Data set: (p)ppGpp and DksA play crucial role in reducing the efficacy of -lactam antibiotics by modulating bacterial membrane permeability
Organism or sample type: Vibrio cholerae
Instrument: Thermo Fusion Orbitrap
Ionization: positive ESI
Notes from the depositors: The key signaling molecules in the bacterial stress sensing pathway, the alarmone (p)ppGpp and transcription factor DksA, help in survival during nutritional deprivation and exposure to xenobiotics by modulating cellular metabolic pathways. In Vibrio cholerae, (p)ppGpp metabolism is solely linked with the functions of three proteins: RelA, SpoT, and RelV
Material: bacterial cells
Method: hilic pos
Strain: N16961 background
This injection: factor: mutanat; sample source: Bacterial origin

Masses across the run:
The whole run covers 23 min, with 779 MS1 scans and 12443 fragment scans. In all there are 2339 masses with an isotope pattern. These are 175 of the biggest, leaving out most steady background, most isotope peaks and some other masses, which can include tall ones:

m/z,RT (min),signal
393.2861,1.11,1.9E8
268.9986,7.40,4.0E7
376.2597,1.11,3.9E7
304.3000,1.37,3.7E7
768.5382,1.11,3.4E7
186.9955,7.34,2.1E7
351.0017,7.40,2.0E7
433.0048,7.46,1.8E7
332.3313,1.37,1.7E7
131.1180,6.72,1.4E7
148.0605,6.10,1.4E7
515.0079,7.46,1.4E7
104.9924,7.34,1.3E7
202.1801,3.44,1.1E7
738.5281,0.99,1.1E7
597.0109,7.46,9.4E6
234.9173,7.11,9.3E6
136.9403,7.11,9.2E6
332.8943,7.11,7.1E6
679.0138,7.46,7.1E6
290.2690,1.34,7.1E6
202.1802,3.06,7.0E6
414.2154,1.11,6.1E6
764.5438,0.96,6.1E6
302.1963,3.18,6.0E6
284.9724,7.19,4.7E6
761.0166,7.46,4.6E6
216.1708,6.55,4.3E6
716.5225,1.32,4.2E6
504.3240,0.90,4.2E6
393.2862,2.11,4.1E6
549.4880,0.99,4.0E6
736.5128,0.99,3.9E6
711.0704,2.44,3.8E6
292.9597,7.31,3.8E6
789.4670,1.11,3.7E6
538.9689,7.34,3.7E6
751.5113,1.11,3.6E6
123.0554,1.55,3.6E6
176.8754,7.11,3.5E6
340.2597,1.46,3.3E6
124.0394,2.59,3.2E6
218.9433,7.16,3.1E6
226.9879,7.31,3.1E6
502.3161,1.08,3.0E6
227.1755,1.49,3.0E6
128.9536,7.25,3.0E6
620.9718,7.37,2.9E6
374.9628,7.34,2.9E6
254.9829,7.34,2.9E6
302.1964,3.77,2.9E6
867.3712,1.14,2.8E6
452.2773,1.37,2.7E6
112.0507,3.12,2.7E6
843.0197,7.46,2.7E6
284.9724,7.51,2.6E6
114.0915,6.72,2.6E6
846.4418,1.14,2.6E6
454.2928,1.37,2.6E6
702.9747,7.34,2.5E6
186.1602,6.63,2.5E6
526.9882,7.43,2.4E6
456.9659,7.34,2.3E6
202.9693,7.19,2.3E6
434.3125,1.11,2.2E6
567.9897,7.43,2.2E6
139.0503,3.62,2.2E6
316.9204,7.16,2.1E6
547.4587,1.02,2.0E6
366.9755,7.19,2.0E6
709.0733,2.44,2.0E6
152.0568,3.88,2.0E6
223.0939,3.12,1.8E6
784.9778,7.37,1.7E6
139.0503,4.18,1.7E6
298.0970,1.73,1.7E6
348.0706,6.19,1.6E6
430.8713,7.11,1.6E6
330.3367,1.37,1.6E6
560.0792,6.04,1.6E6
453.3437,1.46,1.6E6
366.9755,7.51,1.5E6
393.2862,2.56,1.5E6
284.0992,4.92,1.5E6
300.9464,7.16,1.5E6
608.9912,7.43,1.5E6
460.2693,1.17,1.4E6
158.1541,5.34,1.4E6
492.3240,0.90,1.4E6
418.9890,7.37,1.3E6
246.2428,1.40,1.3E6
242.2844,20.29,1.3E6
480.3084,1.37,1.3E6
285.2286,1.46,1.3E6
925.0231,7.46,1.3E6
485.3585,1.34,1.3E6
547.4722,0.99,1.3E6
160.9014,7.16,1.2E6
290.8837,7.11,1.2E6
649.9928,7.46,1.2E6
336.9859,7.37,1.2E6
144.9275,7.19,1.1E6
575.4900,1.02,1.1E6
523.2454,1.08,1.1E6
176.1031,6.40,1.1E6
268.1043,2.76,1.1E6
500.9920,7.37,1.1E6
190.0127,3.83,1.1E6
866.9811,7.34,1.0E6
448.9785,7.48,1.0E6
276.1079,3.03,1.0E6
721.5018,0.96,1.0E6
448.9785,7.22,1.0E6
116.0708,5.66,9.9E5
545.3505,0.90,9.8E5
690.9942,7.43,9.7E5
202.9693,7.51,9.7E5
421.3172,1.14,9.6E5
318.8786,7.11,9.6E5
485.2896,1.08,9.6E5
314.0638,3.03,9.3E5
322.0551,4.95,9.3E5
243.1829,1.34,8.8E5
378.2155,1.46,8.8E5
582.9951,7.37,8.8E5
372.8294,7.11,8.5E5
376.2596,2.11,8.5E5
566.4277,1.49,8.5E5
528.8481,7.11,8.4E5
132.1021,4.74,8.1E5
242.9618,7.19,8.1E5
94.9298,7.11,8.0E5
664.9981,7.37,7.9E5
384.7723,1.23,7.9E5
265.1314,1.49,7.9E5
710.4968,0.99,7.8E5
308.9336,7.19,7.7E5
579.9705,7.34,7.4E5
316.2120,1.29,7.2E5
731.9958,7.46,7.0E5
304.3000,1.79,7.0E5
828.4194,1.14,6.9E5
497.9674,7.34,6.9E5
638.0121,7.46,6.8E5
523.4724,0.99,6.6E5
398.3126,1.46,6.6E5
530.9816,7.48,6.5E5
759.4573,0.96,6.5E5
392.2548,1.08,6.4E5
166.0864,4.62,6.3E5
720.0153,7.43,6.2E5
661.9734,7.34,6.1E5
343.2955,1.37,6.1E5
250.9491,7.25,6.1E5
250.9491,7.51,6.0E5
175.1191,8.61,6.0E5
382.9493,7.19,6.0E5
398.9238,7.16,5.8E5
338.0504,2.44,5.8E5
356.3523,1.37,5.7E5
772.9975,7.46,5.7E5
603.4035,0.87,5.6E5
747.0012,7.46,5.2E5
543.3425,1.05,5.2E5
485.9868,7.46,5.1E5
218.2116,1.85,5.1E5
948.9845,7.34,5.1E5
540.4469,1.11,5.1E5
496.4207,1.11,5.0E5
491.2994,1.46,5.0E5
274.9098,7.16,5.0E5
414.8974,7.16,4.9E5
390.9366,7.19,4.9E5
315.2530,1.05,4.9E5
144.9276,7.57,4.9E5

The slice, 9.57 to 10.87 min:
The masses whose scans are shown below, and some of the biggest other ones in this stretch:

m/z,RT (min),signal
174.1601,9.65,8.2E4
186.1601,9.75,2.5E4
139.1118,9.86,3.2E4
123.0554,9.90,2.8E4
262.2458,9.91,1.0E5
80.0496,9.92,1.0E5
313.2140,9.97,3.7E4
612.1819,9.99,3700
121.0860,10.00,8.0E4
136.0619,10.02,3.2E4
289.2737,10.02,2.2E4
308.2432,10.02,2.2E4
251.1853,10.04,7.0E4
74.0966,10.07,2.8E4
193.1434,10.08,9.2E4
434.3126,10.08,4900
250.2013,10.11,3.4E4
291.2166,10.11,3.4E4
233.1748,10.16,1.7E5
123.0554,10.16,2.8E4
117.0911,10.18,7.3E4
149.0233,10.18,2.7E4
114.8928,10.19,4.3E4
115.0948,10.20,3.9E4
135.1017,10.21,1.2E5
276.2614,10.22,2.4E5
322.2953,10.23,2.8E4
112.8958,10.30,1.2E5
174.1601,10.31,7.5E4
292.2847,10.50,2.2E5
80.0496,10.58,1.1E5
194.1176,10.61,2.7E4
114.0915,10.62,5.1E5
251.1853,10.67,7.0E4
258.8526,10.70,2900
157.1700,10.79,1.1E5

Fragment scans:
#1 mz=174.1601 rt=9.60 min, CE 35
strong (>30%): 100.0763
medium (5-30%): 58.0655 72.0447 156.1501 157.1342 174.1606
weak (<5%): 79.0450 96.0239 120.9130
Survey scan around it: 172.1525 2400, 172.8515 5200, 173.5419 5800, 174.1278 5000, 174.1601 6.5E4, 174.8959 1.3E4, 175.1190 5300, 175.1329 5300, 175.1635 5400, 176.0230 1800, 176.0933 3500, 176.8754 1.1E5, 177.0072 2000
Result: [M+H]+ of C8H19N3O; best candidate, uncertain: N-[3-(3-aminopropylamino)propyl]acetamide, CC(=O)NCCCNCCCN. Confidence 0.52.
Peak formulas, by exact mass: m/z 58.0655 C3H8N+ (loss of C5H12N2O); m/z 72.0447 C3H6NO+ (loss of C5H14N2); m/z 100.0763 C5H10NO+ (loss of C3H10N2); m/z 156.1501 C8H18N3+ (loss of H2O); m/z 157.1342 C8H17N2O+ (loss of NH3); m/z 174.1606 precursor
Ranked candidates for C8H19N3O [M+H]+: N-[3-(3-aminopropylamino)propyl]acetamide, CC(=O)NCCCNCCCN (0.52); something else (0.48)

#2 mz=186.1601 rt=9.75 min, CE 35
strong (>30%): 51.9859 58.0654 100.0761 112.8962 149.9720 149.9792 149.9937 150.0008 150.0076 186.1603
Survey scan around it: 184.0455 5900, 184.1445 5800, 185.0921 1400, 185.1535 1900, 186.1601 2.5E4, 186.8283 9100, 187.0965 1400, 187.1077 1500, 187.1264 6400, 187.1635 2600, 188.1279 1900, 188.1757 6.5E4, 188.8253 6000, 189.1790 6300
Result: Composition C9H20N3O+; not identified further. A better scan would help confirm this. Some main peaks are unassigned, so the spectrum may be mixed.

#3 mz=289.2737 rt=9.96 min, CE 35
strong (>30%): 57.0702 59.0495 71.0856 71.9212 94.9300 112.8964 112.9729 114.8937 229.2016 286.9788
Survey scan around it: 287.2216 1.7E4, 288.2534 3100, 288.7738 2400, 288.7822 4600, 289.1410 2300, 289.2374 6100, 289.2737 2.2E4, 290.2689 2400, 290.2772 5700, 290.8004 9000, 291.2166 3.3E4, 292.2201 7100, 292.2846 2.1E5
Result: Ion formula probably C17H37O3+. Some main peaks are unassigned, so the spectrum may be mixed.

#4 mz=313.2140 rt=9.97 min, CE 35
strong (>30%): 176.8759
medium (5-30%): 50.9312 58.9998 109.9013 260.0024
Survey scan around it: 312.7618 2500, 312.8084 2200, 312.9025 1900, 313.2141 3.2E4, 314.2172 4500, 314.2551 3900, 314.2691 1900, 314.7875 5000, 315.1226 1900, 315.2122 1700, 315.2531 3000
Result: Composition C16H34KO3+; not identified further. Another ion of the same compound would help confirm this. Some main peaks are unassigned, so the spectrum may be mixed.

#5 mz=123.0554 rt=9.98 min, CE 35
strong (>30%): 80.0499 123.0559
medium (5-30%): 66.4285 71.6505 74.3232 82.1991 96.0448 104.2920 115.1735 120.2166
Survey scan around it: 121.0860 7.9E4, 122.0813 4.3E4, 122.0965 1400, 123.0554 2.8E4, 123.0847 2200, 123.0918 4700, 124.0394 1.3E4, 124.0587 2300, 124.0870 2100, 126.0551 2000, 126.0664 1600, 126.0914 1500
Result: Tentatively Nicotinamide, NC(=O)c1cccnc1 or a related isomer (C6H6N2O, [M+H]+). Confidence 0.62.
Peak formulas, by exact mass: m/z 80.0499 C5H6N+ (loss of HNCO); m/z 96.0448 C5H6NO+ (loss of HCN); m/z 123.0559 precursor
Ranked candidates for C6H6N2O [M+H]+: Nicotinamide, NC(=O)c1cccnc1 (0.44); Isonicotinamide, NC(=O)c1ccncc1 (0.08); something else (0.48)

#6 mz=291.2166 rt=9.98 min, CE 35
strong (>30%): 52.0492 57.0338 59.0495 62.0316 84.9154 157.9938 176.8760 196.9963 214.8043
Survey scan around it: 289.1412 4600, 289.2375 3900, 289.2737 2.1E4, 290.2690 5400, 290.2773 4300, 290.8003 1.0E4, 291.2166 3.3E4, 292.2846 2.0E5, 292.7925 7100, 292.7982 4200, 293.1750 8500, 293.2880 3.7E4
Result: Ion formula probably C15H31O5+. Some main peaks are unassigned, so the spectrum may be mixed.

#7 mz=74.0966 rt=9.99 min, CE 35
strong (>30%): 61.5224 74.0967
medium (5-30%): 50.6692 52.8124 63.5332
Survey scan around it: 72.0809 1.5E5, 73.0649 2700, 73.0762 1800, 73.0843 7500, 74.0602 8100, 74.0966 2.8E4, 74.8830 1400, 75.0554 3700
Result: Composition C4H12N+; not identified further. A better scan would help confirm this. Some main peaks are unassigned, so the spectrum may be mixed.

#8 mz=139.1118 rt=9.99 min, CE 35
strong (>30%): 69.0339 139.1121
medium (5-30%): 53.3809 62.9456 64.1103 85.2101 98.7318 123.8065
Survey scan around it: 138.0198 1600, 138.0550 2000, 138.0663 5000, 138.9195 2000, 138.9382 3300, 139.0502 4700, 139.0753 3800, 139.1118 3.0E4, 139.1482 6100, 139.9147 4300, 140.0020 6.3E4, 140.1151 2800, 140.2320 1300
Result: Composition C9H15O+; not identified further. A better scan would help confirm this.

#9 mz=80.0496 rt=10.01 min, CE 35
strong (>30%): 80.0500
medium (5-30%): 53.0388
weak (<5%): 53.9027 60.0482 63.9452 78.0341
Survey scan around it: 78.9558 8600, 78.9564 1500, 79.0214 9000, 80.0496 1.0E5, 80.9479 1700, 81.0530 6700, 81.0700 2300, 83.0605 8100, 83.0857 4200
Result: Composition C5H6N+; not identified further. May be an in-source fragment.

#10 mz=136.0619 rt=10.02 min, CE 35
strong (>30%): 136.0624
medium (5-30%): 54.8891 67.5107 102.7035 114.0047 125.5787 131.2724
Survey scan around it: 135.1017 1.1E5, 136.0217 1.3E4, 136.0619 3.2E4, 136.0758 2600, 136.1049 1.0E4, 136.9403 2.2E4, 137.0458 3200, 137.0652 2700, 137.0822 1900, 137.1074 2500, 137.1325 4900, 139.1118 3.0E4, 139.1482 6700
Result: Composition C5H6N5+; not identified further. A better scan would help confirm this.

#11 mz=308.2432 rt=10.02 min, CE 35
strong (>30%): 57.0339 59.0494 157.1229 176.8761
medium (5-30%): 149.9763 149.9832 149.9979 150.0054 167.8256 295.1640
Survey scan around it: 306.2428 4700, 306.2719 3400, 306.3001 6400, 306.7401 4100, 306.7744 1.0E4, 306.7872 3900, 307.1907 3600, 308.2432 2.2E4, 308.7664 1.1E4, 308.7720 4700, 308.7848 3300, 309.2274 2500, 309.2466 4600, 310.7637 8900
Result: Composition C15H34NO5+; not identified further. Another ion of the same compound would help confirm this. Some main peaks are unassigned, so the spectrum may be mixed.

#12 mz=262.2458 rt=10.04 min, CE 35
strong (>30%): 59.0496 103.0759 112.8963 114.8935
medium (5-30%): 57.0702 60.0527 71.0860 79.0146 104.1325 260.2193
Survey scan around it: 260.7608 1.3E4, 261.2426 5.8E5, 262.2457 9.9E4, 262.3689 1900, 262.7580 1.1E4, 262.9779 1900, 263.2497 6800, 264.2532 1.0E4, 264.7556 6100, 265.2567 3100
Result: Composition C15H33O3+; not identified further. The selected precursor is its M+1 isotope peak.

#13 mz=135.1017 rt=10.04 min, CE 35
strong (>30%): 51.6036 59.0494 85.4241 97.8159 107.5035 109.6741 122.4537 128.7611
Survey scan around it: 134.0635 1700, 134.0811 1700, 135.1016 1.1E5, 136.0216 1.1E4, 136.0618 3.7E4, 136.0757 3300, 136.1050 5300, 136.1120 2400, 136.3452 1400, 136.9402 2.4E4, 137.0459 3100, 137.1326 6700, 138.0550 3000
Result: Composition C6H15O3+; not identified further. A better scan would help confirm this. Some main peaks are unassigned, so the spectrum may be mixed.

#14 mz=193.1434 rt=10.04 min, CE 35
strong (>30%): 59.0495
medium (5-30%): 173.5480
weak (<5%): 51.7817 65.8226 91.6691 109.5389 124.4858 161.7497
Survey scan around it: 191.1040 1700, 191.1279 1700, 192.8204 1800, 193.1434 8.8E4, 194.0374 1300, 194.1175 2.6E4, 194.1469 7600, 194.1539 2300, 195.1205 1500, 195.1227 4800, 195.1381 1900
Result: Likely formula C9H20O4 ([M+H]+, ion C9H21O4+). Confidence 0.92. Class: Organooxygen compounds. A better scan would help confirm this.
Peak formulas, by exact mass: m/z 59.0495 C3H7O+ (loss of C6H14O3)
Ranked candidates for C9H20O4 [M+H]+: 2-[2-(2-hydroxypropoxy)propoxy]propan-1-ol, CC(O)COC(C)COC(C)CO (0.19); 3-[3-(3-hydroxypropoxy)propoxy]propan-1-ol, OCCCOCCCOCCCO (0.11); 1-[2-(2-hydroxypropoxy)propoxy]propan-2-ol, CC(O)COCC(C)OCC(C)O (0.05); something else (0.65)

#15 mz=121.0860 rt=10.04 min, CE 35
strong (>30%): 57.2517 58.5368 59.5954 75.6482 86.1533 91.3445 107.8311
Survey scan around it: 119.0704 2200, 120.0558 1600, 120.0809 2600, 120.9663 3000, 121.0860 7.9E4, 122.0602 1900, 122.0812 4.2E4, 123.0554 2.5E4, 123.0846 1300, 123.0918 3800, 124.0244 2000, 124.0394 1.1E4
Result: Composition C5H13O3+; not identified further. A better scan would help confirm this. Some main peaks are unassigned, so the spectrum may be mixed.

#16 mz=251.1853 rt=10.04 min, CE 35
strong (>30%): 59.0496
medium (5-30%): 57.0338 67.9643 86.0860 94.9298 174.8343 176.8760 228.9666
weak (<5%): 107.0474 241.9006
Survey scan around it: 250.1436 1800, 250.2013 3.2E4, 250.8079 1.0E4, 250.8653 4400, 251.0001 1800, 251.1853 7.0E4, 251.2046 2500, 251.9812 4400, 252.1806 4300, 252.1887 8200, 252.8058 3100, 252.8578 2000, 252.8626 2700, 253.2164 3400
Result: [M+H]+ of C12H26O5; best candidate, uncertain: Tetrapropylene glycol, CC(O)COC(C)COC(C)COC(C)CO. A better scan would help confirm this. Confidence 0.59.
Peak formulas, by exact mass: m/z 57.0338 C3H5O+; m/z 59.0496 C3H7O+ (loss of C9H20O4)
Ranked candidates for C12H26O5 [M+H]+: Tetrapropylene glycol, CC(O)COC(C)COC(C)COC(C)CO (0.59); CC(O)COC(C)COCC(C)OCC(C)O (0.04); something else (0.37)

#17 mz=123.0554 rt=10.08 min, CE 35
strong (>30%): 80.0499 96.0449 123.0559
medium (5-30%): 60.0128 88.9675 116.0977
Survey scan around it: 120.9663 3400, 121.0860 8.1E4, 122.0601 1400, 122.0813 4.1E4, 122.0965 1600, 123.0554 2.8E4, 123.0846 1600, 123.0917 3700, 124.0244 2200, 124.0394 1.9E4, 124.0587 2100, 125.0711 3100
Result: Tentatively Isonicotinamide, NC(=O)c1ccncc1 or a related isomer (C6H6N2O, [M+H]+). Confidence 0.53.
Peak formulas, by exact mass: m/z 80.0499 C5H6N+ (loss of HNCO); m/z 96.0449 C5H6NO+ (loss of HCN); m/z 123.0559 precursor

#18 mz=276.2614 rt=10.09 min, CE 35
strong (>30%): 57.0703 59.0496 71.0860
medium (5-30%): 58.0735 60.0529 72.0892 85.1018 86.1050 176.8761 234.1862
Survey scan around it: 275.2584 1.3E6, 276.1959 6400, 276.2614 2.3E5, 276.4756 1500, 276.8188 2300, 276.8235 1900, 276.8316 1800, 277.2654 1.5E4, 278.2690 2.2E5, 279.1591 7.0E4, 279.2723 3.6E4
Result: Likely formula C16H34O3 ([M+H]+, ion C16H35O3+). The selected precursor is its M+1 isotope peak. Confidence 0.92.

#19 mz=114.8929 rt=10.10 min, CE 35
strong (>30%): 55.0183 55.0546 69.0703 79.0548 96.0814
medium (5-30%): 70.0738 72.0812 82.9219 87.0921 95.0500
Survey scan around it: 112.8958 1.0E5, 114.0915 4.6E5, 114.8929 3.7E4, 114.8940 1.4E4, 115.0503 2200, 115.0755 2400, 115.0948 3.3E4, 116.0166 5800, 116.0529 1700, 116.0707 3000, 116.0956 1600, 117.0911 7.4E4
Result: Unknown. The spectrum may be mixed.

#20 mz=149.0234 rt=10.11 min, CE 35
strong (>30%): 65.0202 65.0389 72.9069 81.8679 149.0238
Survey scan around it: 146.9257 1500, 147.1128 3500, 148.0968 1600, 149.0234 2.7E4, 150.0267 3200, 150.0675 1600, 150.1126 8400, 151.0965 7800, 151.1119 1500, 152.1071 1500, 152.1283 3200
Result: Ion formula probably C8H5O3+. May be an in-source fragment.

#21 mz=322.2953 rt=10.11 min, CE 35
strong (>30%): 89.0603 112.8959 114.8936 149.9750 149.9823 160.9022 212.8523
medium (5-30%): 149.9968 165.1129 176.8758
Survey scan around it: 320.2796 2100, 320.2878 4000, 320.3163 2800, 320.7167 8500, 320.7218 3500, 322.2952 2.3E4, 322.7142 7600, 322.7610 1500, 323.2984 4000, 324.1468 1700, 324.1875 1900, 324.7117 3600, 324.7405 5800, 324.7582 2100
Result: Unassigned.

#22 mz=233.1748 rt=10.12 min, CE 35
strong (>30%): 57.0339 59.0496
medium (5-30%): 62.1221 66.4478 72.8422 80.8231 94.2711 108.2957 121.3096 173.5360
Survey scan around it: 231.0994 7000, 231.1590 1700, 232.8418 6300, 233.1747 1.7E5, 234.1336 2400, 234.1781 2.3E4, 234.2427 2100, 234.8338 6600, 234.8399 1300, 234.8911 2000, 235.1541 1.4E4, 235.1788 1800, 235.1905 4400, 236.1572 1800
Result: Composition C12H25O4+; not identified further. Confidence 0.92.
Peak formulas, by exact mass: m/z 57.0339 C3H5O+ (loss of C9H20O3); m/z 59.0496 C3H7O+ (loss of C9H18O3)
Ranked candidates: 3-[3-(3-prop-2-enoxypropoxy)propoxy]propan-1-ol, C=CCOCCCOCCCOCCCO as [M+H]+ (0.04); Tetrapropylene glycol, CC(O)COC(C)COC(C)COC(C)CO as [M+H-H2O]+ (0.04); CC=COC(C)COCC(C)OCC(C)O as [M+H]+ (in silico) (0.03); something else (0.89)

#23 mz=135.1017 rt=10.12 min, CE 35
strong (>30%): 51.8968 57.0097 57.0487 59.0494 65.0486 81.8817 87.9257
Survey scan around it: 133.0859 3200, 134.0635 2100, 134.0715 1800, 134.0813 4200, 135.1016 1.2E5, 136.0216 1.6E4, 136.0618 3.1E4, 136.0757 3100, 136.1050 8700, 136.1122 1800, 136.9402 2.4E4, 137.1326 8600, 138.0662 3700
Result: Likely formula C6H14O3 ([M+H]+, ion C6H15O3+). Some main peaks are unassigned, so the spectrum may be mixed.

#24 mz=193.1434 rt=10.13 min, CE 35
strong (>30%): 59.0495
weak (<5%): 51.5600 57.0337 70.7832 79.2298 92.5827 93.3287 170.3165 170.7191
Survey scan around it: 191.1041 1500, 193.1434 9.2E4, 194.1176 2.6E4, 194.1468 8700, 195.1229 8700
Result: Likely formula C9H20O4 ([M+H]+, ion C9H21O4+). Confidence 0.97. Class: Organooxygen compounds.
Peak formulas, by exact mass: m/z 59.0495 C3H7O+ (loss of C6H14O3)
Ranked candidates for C9H20O4 [M+H]+: 2-[2-(2-hydroxypropoxy)propoxy]propan-1-ol, CC(O)COC(C)COC(C)CO (0.19); 1-[2-(2-hydroxypropoxy)propoxy]propan-2-ol, CC(O)COCC(C)OCC(C)O (0.10); 3-[3-(3-hydroxypropoxy)propoxy]propan-1-ol, OCCCOCCCOCCCO (0.07); something else (0.64)

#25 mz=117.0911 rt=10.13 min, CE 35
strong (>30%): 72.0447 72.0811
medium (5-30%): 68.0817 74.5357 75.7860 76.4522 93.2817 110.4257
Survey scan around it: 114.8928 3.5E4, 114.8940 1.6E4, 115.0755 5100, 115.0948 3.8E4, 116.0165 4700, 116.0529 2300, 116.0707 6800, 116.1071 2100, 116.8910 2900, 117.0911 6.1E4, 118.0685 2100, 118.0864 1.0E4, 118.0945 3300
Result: Likely formula C6H12O2 ([M+H]+, ion C6H13O2+). Some main peaks are unassigned, so the spectrum may be mixed.

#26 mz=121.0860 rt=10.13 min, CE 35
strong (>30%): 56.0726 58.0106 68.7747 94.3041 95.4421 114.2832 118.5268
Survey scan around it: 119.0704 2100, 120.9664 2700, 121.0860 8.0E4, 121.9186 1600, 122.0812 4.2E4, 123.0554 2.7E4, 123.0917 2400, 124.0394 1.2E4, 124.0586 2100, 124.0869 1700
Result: Ion formula probably C5H13O3+. A better scan would help confirm this. Some main peaks are unassigned, so the spectrum may be mixed.

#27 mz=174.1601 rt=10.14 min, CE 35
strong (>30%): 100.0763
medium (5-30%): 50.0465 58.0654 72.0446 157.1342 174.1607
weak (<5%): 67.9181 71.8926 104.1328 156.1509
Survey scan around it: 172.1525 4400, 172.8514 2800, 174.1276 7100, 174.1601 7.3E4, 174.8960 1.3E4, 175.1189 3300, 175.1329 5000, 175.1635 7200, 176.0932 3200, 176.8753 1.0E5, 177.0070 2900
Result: [M+H]+ of C8H19N3O; best candidate, uncertain: N-[3-(3-aminopropylamino)propyl]acetamide, CC(=O)NCCCNCCCN. Confidence 0.51.
Peak formulas, by exact mass: m/z 58.0654 C3H8N+ (loss of C5H12N2O); m/z 72.0446 C3H6NO+ (loss of C5H14N2); m/z 100.0763 C5H10NO+ (loss of C3H10N2); m/z 156.1509 C8H18N3+ (loss of H2O); m/z 157.1342 C8H17N2O+ (loss of NH3); m/z 174.1607 precursor
Ranked candidates for C8H19N3O [M+H]+: N-[3-(3-aminopropylamino)propyl]acetamide, CC(=O)NCCCNCCCN (0.51); something else (0.49)

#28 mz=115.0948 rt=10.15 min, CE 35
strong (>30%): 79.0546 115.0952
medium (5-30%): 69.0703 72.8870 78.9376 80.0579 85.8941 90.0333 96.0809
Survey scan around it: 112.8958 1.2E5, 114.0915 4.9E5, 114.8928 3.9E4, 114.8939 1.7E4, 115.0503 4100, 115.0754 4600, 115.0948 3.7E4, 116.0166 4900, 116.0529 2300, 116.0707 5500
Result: [M+H]+ of C6H11NO; best candidate, uncertain: Caprolactam, OC1=NCCCCC1. The selected precursor is its M+1 isotope peak. Confidence 0.68. The spectrum may be mixed.

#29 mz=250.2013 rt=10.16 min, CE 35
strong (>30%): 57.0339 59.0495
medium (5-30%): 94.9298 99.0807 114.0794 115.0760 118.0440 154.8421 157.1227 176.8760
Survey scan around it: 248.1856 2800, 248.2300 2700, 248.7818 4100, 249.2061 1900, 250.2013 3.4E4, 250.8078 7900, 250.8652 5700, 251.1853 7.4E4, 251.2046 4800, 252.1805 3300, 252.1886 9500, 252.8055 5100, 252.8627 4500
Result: Ion formula probably C12H28NO4+. Confidence 0.67.
Peak formulas, by exact mass: m/z 57.0339 C3H5O+; m/z 59.0495 C3H7O+ (loss of C9H21NO3); m/z 99.0807 C6H11O+; m/z 115.0760 C6H11O2+; m/z 157.1227 C9H17O2+
Ranked candidates for C12H24O4 [M+NH4]+: C=CCOCC(C)OCC(C)OCC(C)O (0.31); 2-[2-(2-prop-2-enoxypropoxy)propoxy]propan-1-ol, C=CCOC(C)COC(C)COC(C)CO (0.05); something else (0.64)

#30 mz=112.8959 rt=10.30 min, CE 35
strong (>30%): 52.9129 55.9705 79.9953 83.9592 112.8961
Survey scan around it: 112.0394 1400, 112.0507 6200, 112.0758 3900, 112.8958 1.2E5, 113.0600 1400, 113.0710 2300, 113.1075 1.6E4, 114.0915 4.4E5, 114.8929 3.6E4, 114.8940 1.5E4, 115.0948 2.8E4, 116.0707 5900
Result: Likely inorganic or metal-containing ion. Confidence 0.65.

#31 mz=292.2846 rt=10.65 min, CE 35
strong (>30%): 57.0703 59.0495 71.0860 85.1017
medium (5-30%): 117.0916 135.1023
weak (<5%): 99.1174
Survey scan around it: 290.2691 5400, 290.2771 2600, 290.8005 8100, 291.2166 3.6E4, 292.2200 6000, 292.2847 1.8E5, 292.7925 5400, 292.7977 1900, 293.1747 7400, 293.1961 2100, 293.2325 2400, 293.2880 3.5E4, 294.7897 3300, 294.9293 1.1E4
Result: Likely formula C16H34O3 ([M+NH4]+, ion C16H38NO3+). Confidence 0.95.
Peak formulas, by exact mass: m/z 57.0703 C4H9+; m/z 59.0495 C3H7O+; m/z 71.0860 C5H11+; m/z 85.1017 C6H13+; m/z 117.0916 C6H13O2+; m/z 135.1023 C6H15O3+ (loss of C10H23N)

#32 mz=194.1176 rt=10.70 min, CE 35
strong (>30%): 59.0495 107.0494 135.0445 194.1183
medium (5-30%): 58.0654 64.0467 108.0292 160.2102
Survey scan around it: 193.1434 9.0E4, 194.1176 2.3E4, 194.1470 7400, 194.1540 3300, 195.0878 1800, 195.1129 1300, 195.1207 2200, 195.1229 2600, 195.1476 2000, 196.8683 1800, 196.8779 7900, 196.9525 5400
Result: Composition C11H16NO2+; not identified further. Confidence 1.00.
Peak formulas, by exact mass: m/z 58.0654 C3H8N+ (loss of C8H8O2); m/z 59.0495 C3H7O+ (loss of C8H9NO); m/z 107.0494 C7H7O+ (loss of C4H9NO); m/z 135.0445 C8H7O2+ (loss of C3H9N); m/z 194.1183 precursor
Ranked candidates for C11H16NO2 [M]+: (4-carboxyphenyl)methyl-trimethylazanium, C[N+](C)(C)Cc1ccc(C(=O)O)cc1 (0.33); something else (0.67)

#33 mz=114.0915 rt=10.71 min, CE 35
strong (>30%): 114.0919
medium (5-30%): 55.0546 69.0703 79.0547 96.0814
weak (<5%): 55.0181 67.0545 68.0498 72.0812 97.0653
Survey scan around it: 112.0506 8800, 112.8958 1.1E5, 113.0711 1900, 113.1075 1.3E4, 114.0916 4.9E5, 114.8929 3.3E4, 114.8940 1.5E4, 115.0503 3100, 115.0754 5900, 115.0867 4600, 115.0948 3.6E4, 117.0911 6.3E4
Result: Composition C6H12NO+; not identified further. Confidence 1.00.
Peak formulas, by exact mass: m/z 55.0181 C3H3O+ (loss of C3H9N); m/z 55.0546 C4H7+ (loss of C2H5NO); m/z 67.0545 C5H7+ (loss of CH5NO); m/z 68.0498 C4H6N+ (loss of C2H6O); m/z 69.0703 C5H9+ (loss of CH3NO); m/z 72.0812 C4H10N+ (loss of C2H2O); m/z 79.0547 C6H7+ (loss of H2O + NH3); m/z 96.0814 C6H10N+ (loss of H2O); m/z 97.0653 C6H9O+ (loss of NH3); m/z 114.0919 precursor

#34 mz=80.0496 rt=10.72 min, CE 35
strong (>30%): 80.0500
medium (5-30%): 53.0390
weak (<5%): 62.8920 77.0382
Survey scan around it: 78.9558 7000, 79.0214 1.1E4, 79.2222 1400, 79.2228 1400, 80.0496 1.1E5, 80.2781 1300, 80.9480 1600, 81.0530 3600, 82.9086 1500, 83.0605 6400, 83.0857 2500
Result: Composition C5H6N+; not identified further. Confidence 0.96.
Peak formulas, by exact mass: m/z 53.0390 C4H5+ (loss of HCN); m/z 80.0500 precursor

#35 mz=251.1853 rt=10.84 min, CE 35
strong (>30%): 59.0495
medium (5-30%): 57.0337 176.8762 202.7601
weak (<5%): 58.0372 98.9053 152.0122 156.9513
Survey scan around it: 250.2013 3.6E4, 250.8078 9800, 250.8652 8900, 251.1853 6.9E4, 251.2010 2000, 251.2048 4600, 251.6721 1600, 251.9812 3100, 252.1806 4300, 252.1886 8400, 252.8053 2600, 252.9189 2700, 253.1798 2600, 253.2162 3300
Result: Composition C12H27O5+; not identified further. Another ion of the same compound would help confirm this. Confidence 0.93.
Peak formulas, by exact mass: m/z 57.0337 C3H5O+; m/z 59.0495 C3H7O+ (loss of C9H20O4)

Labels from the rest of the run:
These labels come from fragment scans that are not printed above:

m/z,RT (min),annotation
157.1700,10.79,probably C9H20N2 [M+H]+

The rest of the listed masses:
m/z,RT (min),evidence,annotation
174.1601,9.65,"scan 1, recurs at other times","tentatively N-[3-(3-aminopropylamino)propyl]acetamide, C8H19N3O [M+H]+ (perhaps background, or a peak's tail)"
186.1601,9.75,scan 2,probably C9H20N3O+ (the spectrum may be mixed)
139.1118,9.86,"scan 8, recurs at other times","probably C9H15O+ (perhaps background, or a peak's tail)"
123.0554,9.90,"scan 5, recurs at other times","tentatively Nicotinamide or an isomer, C6H6N2O [M+H]+ (perhaps background, or a peak's tail)"
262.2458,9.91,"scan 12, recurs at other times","perhaps an isotope peak of C15H33O3+ (perhaps background, or a peak's tail)"
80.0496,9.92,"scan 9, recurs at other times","probably C5H6N+ (perhaps background, or a peak's tail)"
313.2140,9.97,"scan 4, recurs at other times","probably C16H34KO3+ (the spectrum may be mixed) (perhaps background, or a peak's tail)"
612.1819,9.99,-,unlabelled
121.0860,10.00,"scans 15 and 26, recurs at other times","probably C5H13O3+ (the spectrum may be mixed) (perhaps background, or a peak's tail)"
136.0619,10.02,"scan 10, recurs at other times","probably C5H6N5+ (perhaps background, or a peak's tail)"
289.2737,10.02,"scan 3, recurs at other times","tentatively C17H37O3+ (the spectrum may be mixed) (perhaps background, or a peak's tail)"
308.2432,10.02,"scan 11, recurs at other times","probably C15H34NO5+ (the spectrum may be mixed) (perhaps background, or a peak's tail)"
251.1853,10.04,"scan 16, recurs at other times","tentatively Tetrapropylene glycol, C12H26O5 [M+H]+, usually a lab contaminant (perhaps background, or a peak's tail)"
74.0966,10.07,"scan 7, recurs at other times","probably C4H12N+ (the spectrum may be mixed) (perhaps background, or a peak's tail)"
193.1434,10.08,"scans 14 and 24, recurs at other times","probably C9H20O4 [M+H]+ (perhaps background, or a peak's tail)"
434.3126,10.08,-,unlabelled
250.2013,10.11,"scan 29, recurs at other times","tentatively C12H28NO4+ (perhaps background, or a peak's tail)"
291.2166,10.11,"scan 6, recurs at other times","tentatively C15H31O5+ (the spectrum may be mixed) (perhaps background, or a peak's tail)"
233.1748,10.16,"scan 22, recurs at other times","C12H25O4+ (perhaps background, or a peak's tail)"
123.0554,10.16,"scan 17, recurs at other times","tentatively Isonicotinamide or an isomer, C6H6N2O [M+H]+ (perhaps background, or a peak's tail)"
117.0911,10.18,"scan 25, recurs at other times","probably C6H12O2 [M+H]+ (the spectrum may be mixed) (perhaps background, or a peak's tail)"
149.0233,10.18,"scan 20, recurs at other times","tentatively C8H5O3+ (perhaps background, or a peak's tail)"
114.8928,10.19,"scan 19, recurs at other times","unlabelled (perhaps background, or a peak's tail)"
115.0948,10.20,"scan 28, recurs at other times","perhaps an isotope peak of C6H12NO+ (perhaps background, or a peak's tail)"
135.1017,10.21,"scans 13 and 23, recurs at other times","probably C6H14O3 [M+H]+ (the spectrum may be mixed) (perhaps background, or a peak's tail)"
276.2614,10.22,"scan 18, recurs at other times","perhaps an isotope peak of C16H35O3+ (perhaps background, or a peak's tail)"
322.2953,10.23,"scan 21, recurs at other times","unlabelled (perhaps background, or a peak's tail)"
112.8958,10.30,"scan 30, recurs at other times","probably an inorganic or metal-containing ion (perhaps background, or a peak's tail)"
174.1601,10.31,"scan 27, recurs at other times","tentatively N-[3-(3-aminopropylamino)propyl]acetamide, C8H19N3O [M+H]+ (perhaps background, or a peak's tail)"
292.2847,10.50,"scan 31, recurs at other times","probably C16H34O3 [M+NH4]+ (perhaps background, or a peak's tail)"
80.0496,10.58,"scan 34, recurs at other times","C5H6N+ (perhaps background, or a peak's tail)"
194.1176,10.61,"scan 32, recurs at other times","C11H16NO2+ (perhaps background, or a peak's tail)"
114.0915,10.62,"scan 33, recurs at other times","C6H12NO+ (perhaps background, or a peak's tail)"
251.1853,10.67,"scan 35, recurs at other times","probably C12H27O5+ (perhaps background, or a peak's tail)"
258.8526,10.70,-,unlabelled